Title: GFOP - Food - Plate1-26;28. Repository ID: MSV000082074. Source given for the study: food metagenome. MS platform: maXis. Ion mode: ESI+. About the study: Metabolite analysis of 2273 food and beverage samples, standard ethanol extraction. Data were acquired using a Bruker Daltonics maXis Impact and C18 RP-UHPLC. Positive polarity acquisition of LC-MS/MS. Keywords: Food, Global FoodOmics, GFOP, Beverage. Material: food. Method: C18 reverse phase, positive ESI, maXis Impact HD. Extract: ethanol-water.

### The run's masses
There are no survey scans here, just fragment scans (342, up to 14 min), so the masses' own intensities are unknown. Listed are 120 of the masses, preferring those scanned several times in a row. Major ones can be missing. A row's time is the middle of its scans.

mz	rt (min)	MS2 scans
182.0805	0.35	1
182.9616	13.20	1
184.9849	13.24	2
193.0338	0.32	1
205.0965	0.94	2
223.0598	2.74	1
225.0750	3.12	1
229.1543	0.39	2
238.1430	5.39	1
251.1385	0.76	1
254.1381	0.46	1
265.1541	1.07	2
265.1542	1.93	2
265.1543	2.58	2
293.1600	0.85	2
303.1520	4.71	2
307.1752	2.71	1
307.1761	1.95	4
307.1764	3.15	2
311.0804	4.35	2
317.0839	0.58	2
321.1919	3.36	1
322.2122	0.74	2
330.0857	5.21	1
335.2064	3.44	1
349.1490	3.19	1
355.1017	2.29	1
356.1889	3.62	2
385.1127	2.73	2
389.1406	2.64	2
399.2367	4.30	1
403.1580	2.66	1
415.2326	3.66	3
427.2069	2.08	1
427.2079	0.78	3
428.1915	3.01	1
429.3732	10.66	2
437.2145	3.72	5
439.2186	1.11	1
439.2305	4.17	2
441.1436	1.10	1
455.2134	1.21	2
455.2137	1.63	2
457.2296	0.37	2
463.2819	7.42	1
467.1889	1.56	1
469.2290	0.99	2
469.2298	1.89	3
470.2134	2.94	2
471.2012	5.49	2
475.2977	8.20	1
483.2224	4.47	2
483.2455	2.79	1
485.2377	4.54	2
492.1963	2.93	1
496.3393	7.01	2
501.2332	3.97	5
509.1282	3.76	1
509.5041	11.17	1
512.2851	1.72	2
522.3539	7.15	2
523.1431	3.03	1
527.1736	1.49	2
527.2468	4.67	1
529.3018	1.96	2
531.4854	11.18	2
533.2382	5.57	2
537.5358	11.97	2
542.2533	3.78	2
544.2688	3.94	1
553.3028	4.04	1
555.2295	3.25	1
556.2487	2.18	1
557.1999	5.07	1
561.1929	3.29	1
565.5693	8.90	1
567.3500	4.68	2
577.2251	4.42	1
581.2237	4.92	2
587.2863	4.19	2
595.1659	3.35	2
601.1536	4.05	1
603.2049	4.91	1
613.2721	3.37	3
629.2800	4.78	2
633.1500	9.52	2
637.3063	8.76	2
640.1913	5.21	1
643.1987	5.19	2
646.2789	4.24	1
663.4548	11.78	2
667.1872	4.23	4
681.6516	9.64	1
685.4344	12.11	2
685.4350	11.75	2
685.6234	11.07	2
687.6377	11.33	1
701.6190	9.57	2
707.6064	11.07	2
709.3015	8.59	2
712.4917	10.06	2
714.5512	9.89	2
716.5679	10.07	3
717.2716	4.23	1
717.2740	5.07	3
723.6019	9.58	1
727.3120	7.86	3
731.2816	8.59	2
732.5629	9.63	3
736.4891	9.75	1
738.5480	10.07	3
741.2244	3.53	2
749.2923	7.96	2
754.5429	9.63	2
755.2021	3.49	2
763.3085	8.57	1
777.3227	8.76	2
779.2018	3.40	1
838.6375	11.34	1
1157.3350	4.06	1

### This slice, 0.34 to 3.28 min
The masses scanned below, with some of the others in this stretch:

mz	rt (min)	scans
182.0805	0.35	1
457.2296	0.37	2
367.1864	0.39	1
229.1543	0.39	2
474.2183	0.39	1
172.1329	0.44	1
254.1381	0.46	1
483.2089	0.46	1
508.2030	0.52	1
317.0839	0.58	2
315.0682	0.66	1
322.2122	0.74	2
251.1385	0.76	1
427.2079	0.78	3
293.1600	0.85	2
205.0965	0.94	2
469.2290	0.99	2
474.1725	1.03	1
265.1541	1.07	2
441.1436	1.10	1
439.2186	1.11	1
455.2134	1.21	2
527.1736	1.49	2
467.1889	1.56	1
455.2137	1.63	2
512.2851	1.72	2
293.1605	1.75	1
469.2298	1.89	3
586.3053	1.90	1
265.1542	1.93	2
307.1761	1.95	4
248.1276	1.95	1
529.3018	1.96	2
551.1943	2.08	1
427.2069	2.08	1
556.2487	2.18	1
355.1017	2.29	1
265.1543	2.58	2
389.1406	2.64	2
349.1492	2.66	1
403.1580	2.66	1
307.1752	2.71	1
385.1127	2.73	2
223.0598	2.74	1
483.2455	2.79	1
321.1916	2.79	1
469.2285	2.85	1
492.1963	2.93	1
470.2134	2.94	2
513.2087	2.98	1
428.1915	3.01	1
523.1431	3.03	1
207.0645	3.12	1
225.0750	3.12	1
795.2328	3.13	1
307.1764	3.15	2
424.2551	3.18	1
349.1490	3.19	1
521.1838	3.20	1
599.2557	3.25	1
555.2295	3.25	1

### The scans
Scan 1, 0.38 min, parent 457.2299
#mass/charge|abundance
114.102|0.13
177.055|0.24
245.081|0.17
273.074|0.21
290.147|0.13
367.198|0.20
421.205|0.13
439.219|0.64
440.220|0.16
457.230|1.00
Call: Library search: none. Ranked ion formulas (unconfirmed): C25H33N2O6+, score 0.14. Mass differences fit H2O to 439.219.

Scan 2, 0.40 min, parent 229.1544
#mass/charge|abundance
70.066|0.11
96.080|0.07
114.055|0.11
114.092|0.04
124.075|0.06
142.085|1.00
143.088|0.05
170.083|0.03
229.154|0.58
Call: [M]+ of C11H21N2O3; best candidate, uncertain: Tmap, CC(C(=O)N1CCCC1C(=O)[O-])[N+](C)(C)C.
Structure candidates, most likely first: Tmap, CC(C(=O)N1CCCC1C(=O)[O-])[N+](C)(C)C as [M]+ (0.69); C[N+](C)(C)CCC(=O)N1CCCC1C(=O)O as [M]+ (in silico) (0.03); not listed (0.28)

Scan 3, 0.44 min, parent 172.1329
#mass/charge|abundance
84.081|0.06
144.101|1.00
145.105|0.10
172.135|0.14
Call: Ion formula C9H18NO2+; adduct and structure open.
Structure candidates for C9H18NO2 [M]+, most likely first: ethyl 1,1-dimethylpyrrolidin-1-ium-2-carboxylate, CCOC(=O)C1CCC[N+]1(C)C (0.20); ethyl 2-(1-methylpyrrolidin-1-ium-1-yl)acetate, CCOC(=O)C[N+]1(C)CCCC1 (0.07); not listed (0.73)

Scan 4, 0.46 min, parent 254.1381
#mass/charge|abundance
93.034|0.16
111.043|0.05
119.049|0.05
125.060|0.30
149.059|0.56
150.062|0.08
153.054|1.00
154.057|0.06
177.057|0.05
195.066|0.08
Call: Ion formula C13H20NO4+; adduct and structure open.

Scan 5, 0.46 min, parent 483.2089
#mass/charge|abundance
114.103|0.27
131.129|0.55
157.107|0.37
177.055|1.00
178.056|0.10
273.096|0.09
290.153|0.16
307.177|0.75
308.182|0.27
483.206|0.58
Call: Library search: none. Ranked ion formulas (unconfirmed): C21H31N4O9+, score 0.14. Mass differences fit C6H8O6 to 307.177. By mass alone: 157.107 C6H13N4O+, 131.129 C5H15N4+.

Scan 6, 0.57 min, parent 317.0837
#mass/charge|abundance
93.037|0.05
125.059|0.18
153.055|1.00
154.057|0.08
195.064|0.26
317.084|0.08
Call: Likely formula C11H18O9 ([M+Na]+, ion C11H18NaO9+). This ion alone may not settle the call.

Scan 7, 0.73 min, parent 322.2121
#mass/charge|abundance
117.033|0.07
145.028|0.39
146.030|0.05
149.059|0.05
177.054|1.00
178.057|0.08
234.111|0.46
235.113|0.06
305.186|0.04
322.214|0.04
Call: Likely formula C17H27N3O3 ([M+H]+, ion C17H28N3O3+).
Structure candidates for C17H27N3O3 [M+H]+, most likely first: COc1cc(C=CC(=O)NCCCCNCCCN)ccc1O (0.36); COc1cc(C=CC(=O)NCCCNCCCCN)ccc1O (in silico) (0.13); not listed (0.51)

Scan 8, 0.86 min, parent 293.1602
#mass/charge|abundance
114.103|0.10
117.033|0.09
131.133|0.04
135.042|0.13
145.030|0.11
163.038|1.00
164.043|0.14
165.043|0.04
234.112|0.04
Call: Tentatively Caffeoylagmatine, NC(N)=NCCCCNC(=O)C=Cc1ccc(O)c(O)c1 or a related isomer (C14H20N4O3, [M+H]+).
Structure candidates for C14H20N4O3 [M+H]+, most likely first: Caffeoylagmatine, NC(N)=NCCCCNC(=O)C=Cc1ccc(O)c(O)c1 (0.33); NCCCCN=C(N)NC(=O)C=Cc1ccc(O)c(O)c1 (0.04); not listed (0.63)

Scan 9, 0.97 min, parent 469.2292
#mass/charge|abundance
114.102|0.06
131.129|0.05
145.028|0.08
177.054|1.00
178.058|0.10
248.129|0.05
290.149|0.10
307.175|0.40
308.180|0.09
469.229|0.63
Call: Likely formula C21H32N4O8 ([M+H]+, ion C21H33N4O8+).

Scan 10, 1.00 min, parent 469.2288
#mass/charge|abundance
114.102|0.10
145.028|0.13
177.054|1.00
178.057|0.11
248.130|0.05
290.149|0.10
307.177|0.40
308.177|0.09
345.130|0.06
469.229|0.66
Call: Likely formula C21H32N4O8 ([M+H]+, ion C21H33N4O8+).

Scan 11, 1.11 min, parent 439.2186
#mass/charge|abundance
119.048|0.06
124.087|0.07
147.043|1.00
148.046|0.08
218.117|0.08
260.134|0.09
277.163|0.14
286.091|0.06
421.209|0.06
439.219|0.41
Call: Likely formula C20H30N4O7 ([M+H]+, ion C20H31N4O7+).
Structure candidates for C20H30N4O7 [M+H]+, most likely first: N=C(N)NCCCCNC(=O)C=Cc1ccc(OC2OC(CO)C(O)C(O)C2O)cc1 (in silico) (0.20); not listed (0.80)

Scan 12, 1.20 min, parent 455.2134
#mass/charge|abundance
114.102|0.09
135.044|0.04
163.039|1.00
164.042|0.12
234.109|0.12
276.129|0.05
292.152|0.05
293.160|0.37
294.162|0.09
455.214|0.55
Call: Likely formula C20H30N4O8 ([M+H]+, ion C20H31N4O8+).

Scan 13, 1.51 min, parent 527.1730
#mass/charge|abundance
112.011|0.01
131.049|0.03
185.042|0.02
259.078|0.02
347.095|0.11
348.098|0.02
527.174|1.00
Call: Likely formula C22H32O13 ([M+Na]+, ion C22H32NaO13+).

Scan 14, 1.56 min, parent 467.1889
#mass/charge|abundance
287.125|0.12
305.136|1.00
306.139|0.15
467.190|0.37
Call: Likely formula C21H32O10 ([M+Na]+, ion C21H32NaO10+).

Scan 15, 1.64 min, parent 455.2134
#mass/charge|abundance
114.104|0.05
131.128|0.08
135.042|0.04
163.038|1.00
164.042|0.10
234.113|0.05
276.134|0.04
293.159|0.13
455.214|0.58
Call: Likely formula C20H30N4O8 ([M+H]+, ion C20H31N4O8+).

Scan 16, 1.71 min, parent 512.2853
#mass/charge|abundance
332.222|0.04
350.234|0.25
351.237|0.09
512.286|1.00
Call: Likely formula C26H41NO9 ([M+H]+, ion C26H42NO9+).

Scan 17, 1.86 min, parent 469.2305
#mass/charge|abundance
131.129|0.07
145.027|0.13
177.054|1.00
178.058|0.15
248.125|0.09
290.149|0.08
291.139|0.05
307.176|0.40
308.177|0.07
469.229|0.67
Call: Likely formula C21H32N4O8 ([M+H]+, ion C21H33N4O8+).

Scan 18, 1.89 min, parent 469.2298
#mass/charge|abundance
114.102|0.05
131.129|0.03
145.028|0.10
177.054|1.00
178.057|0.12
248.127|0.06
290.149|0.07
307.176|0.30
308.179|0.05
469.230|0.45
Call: Likely formula C21H32N4O8 ([M+H]+, ion C21H33N4O8+).

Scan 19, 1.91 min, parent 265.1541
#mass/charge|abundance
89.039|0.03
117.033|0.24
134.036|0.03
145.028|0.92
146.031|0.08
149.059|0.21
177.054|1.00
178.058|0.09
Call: Level 2: Feruloylputrescine | C14H20N2O3 | [M+H]+ | COc1cc(C=CC(=O)NCCCCN)ccc1O

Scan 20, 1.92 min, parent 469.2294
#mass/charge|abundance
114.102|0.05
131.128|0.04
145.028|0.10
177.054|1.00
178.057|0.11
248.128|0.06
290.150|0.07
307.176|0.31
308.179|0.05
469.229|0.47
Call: Likely formula C21H32N4O8 ([M+H]+, ion C21H33N4O8+).

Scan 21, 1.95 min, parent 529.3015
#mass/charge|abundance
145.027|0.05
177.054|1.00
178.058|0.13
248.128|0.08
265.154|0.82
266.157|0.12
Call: Comes out with scan 19, and together they fit one molecule, C14H20N2O3, as [M+H]+ there and [2M+H]+ here. So this ion is probably C28H41N4O6+.

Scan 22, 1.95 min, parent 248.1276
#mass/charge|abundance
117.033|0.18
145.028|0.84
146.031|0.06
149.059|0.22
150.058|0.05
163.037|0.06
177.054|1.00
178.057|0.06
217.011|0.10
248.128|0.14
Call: Ion formula C14H18NO3+; adduct and structure open. Class: Cinnamic acids and derivatives.

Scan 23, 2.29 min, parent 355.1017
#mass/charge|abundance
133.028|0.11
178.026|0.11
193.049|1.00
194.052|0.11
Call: Scopolin, COc1cc2ccc(=O)oc2cc1OC1OC(CO)C(O)C(O)C1O or a close isomer (C16H18O9, [M+H]+).
Structure candidates for C16H18O9 [M+H]+, most likely first: Scopolin, COc1cc2ccc(=O)oc2cc1OC1OC(CO)C(O)C(O)C1O (0.31); Magnolioside, COc1cc2oc(=O)ccc2cc1OC1OC(CO)C(O)C(O)C1O (0.05); not listed (0.64)

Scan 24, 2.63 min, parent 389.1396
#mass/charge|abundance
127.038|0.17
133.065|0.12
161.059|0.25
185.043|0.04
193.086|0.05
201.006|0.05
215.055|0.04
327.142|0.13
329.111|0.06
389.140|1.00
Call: Likely formula C15H26O10 ([M+Na]+, ion C15H26NaO10+). A better scan would help confirm this.
Structure candidates for C15H26O10 [M+Na]+, most likely first: CC(C)OC1OC(COC(=O)CC(C)(O)CC(=O)O)C(O)C(O)C1O (0.34); CC(C)OC1OC(CO)C(OC(=O)CC(C)(O)CC(=O)O)C(O)C1O (0.09); not listed (0.57)

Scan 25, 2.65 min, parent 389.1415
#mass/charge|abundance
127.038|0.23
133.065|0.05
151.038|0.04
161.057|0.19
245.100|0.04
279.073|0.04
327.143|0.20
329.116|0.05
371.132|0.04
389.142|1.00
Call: Likely formula C15H26O10 ([M+Na]+, ion C15H26NaO10+).
Structure candidates for C15H26O10 [M+Na]+, most likely first: CC(C)OC1OC(COC(=O)CC(C)(O)CC(=O)O)C(O)C(O)C1O (0.38); CC(C)OC1OC(CO)C(OC(=O)CC(C)(O)CC(=O)O)C(O)C1O (0.10); not listed (0.52)

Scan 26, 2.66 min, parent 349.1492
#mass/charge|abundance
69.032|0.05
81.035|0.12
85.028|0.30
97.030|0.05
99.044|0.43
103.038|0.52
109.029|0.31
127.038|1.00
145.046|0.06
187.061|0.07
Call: Ion formula C15H25O9+; adduct and structure open.

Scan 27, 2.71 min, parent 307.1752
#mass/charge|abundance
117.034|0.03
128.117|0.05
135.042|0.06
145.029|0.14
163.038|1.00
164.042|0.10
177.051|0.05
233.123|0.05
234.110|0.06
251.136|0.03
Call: Likely formula C15H22N4O3 ([M+H]+, ion C15H23N4O3+).
Structure candidates for C15H22N4O3 [M+H]+, most likely first: CNC(=N)NCCCCNC(=O)C=Cc1ccc(O)c(O)c1 (in silico) (0.12); CN(CCCCNC(=O)C=Cc1ccc(O)c(O)c1)C(=N)N (in silico) (0.05); not listed (0.83)

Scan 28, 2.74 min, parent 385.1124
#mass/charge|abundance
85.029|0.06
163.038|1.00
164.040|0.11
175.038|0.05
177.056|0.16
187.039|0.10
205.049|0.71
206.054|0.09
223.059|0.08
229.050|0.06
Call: Likely formula C17H20O10 ([M+H]+, ion C17H21O10+). Class: Organooxygen compounds.

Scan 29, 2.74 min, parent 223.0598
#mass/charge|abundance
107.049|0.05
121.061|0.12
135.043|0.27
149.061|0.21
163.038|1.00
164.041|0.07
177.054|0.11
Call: Likely formula C11H10O5 ([M+H]+, ion C11H11O5+).
Structure candidates for C11H10O5 [M+H]+, most likely first: 2-(5-methoxy-3-oxo-1H-2-benzofuran-1-yl)acetic acid, COc1ccc2c(c1)C(=O)OC2CC(=O)O (0.06); 2-(7-hydroxy-2-oxo-3,4-dihydrochromen-4-yl)acetic acid, O=C(O)CC1CC(=O)Oc2cc(O)ccc21 (0.05); not listed (0.89)

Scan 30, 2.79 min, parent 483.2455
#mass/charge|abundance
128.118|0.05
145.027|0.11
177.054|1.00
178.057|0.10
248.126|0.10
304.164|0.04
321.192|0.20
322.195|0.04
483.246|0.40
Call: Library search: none. Ranked ion formulas (unconfirmed): C22H35N4O8+, score 0.28. Mass differences fit C6H10O5 to 321.192.

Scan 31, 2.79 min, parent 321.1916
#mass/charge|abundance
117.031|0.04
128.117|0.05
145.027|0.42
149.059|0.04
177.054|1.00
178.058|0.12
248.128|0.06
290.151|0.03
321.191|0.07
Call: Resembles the [M+H]+ spectrum of Feruloyl agmatine (COc1cc(C=CC(=O)NCCCCN=C(N)N)ccc1O, m/z 307.1765); the precursor differs by +CH2. That gives C16H24N4O3 ([M+H]+). Probably one more CH2 (methylated form or homolog); the site is not known. The scaffold is a hypothesis.

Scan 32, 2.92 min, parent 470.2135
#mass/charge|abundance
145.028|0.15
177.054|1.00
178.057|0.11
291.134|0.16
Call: Ion formula C21H32N3O9+; adduct and structure open.
Structure candidates for C21H28N2O9 [M+NH4]+, most likely first: COc1cc(C=CC(=O)NC2CCCNC2=O)ccc1OC1OC(CO)C(O)C(O)C1O (in silico) (0.13); not listed (0.87)

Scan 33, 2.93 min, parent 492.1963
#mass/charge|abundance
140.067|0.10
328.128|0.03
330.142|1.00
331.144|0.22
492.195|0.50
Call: Best ion formula, uncertain: C21H31N3NaO9+. This ion alone may not settle the call.

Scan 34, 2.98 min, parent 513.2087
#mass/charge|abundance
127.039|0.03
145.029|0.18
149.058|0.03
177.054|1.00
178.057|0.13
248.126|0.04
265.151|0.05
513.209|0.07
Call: Best ion formula, uncertain: C24H29N6O7+. This ion alone may not settle the call.

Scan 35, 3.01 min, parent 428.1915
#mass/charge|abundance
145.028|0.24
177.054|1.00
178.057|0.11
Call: Ion formula C20H30NO9+; adduct and structure open.

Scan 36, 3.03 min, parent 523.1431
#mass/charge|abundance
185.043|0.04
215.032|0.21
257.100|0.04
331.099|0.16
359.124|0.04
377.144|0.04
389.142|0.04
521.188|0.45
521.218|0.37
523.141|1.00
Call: Ion formula C22H28NaO13+; adduct and structure open.

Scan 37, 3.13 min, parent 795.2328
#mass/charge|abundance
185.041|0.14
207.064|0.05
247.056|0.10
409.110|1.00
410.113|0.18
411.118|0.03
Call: Ion formula C34H44NaO20+; adduct and structure open.

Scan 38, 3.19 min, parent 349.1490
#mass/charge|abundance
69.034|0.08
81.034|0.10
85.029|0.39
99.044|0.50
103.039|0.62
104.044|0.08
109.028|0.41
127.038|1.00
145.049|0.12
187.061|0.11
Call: Ion formula C15H25O9+; adduct and structure open.

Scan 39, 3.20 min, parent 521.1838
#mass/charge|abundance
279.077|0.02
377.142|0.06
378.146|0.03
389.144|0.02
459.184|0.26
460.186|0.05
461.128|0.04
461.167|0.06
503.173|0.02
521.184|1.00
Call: Likely formula C20H34O14 ([M+Na]+, ion C20H34NaO14+).
Structure candidates for C20H34O14 [M+Na]+, most likely first: CC(C)OC1OC(COC(=O)CC(C)(O)CC(=O)O)C(O)C(OC2OCC(O)C(O)C2O)C1O (in silico) (0.05); CC(C)OC1OC(COC(=O)CC(C)(O)CC(=O)O)C(O)C(O)C1OC1OCC(O)(CO)C1O (in silico) (0.05); not listed (0.90)

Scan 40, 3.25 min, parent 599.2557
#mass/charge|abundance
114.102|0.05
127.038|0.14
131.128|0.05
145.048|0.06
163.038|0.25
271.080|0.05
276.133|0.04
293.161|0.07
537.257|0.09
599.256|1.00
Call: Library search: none. No confident formula. By mass alone: 131.128 C5H15N4+.

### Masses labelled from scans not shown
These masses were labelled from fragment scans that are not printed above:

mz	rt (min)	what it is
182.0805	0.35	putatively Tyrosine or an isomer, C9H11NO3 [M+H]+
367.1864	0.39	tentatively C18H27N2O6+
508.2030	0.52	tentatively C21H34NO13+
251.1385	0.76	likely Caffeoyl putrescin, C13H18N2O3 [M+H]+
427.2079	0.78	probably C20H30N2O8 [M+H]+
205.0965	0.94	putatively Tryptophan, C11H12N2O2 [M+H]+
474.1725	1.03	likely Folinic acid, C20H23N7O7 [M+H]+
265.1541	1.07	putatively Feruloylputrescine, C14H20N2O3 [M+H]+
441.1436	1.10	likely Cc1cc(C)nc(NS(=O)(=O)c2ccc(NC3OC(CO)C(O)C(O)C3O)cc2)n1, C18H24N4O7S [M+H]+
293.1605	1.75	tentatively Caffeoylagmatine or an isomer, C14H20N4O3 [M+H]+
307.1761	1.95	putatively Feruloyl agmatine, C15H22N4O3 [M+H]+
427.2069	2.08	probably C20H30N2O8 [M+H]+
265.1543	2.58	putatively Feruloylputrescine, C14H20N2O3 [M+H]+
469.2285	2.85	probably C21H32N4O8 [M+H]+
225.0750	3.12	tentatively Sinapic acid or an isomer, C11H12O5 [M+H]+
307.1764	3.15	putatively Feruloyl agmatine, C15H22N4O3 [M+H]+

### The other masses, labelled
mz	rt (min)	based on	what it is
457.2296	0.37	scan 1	unassigned
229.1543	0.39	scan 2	tentatively Tmap, C11H21N2O3 [M]+
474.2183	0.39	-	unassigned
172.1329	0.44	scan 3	C9H18NO2+
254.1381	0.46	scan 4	C13H20NO4+
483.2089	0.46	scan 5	unassigned
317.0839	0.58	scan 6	probably C11H18O9 [M+Na]+
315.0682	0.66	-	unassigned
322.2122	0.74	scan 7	probably C17H27N3O3 [M+H]+
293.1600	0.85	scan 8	tentatively Caffeoylagmatine or an isomer, C14H20N4O3 [M+H]+
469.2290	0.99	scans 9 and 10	probably C21H32N4O8 [M+H]+
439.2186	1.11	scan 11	probably C20H30N4O7 [M+H]+
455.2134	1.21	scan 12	probably C20H30N4O8 [M+H]+
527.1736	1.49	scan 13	probably C22H32O13 [M+Na]+
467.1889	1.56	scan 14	probably C21H32O10 [M+Na]+
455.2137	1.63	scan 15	probably C20H30N4O8 [M+H]+
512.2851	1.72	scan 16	probably C26H41NO9 [M+H]+
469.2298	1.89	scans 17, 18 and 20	probably C21H32N4O8 [M+H]+
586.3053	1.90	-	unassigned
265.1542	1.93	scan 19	putatively Feruloylputrescine, C14H20N2O3 [M+H]+
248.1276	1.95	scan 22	C14H18NO3+
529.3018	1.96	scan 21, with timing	probably [2M+H]+ of the molecule that gives 265.1542 (putatively Feruloylputrescine)
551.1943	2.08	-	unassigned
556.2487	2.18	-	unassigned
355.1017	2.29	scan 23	Scopolin or an isomer, C16H18O9 [M+H]+
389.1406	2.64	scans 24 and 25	probably C15H26O10 [M+Na]+
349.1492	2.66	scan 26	C15H25O9+
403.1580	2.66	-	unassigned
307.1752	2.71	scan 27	probably C15H22N4O3 [M+H]+
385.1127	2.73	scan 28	probably C17H20O10 [M+H]+
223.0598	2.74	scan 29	probably C11H10O5 [M+H]+
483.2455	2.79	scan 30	unassigned
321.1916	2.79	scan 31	probably C16H24N4O3 [M+H]+
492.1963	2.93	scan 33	tentatively C21H31N3NaO9+
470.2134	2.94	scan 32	C21H32N3O9+
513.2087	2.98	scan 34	tentatively C24H29N6O7+
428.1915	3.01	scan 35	C20H30NO9+
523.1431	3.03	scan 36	probably C22H28NaO13+
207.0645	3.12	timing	probably [M+H-H2O]+ of the molecule that gives 225.0750 (tentatively Sinapic acid or an isomer)
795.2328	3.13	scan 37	C34H44NaO20+
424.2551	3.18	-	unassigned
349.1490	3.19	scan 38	C15H25O9+
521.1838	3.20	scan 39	probably C20H34O14 [M+Na]+
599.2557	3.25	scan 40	unassigned
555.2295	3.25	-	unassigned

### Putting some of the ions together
- At 1.93 min, 2 masses probably come from one molecule, putatively Feruloylputrescine (C14H20N2O3): 265.1542 [M+H]+ and 529.3018 [2M+H]+.
- At 3.12 min, 2 masses probably come from one molecule, tentatively Sinapic acid or an isomer (C11H12O5): 225.0750 [M+H]+ and 207.0645 [M+H-H2O]+.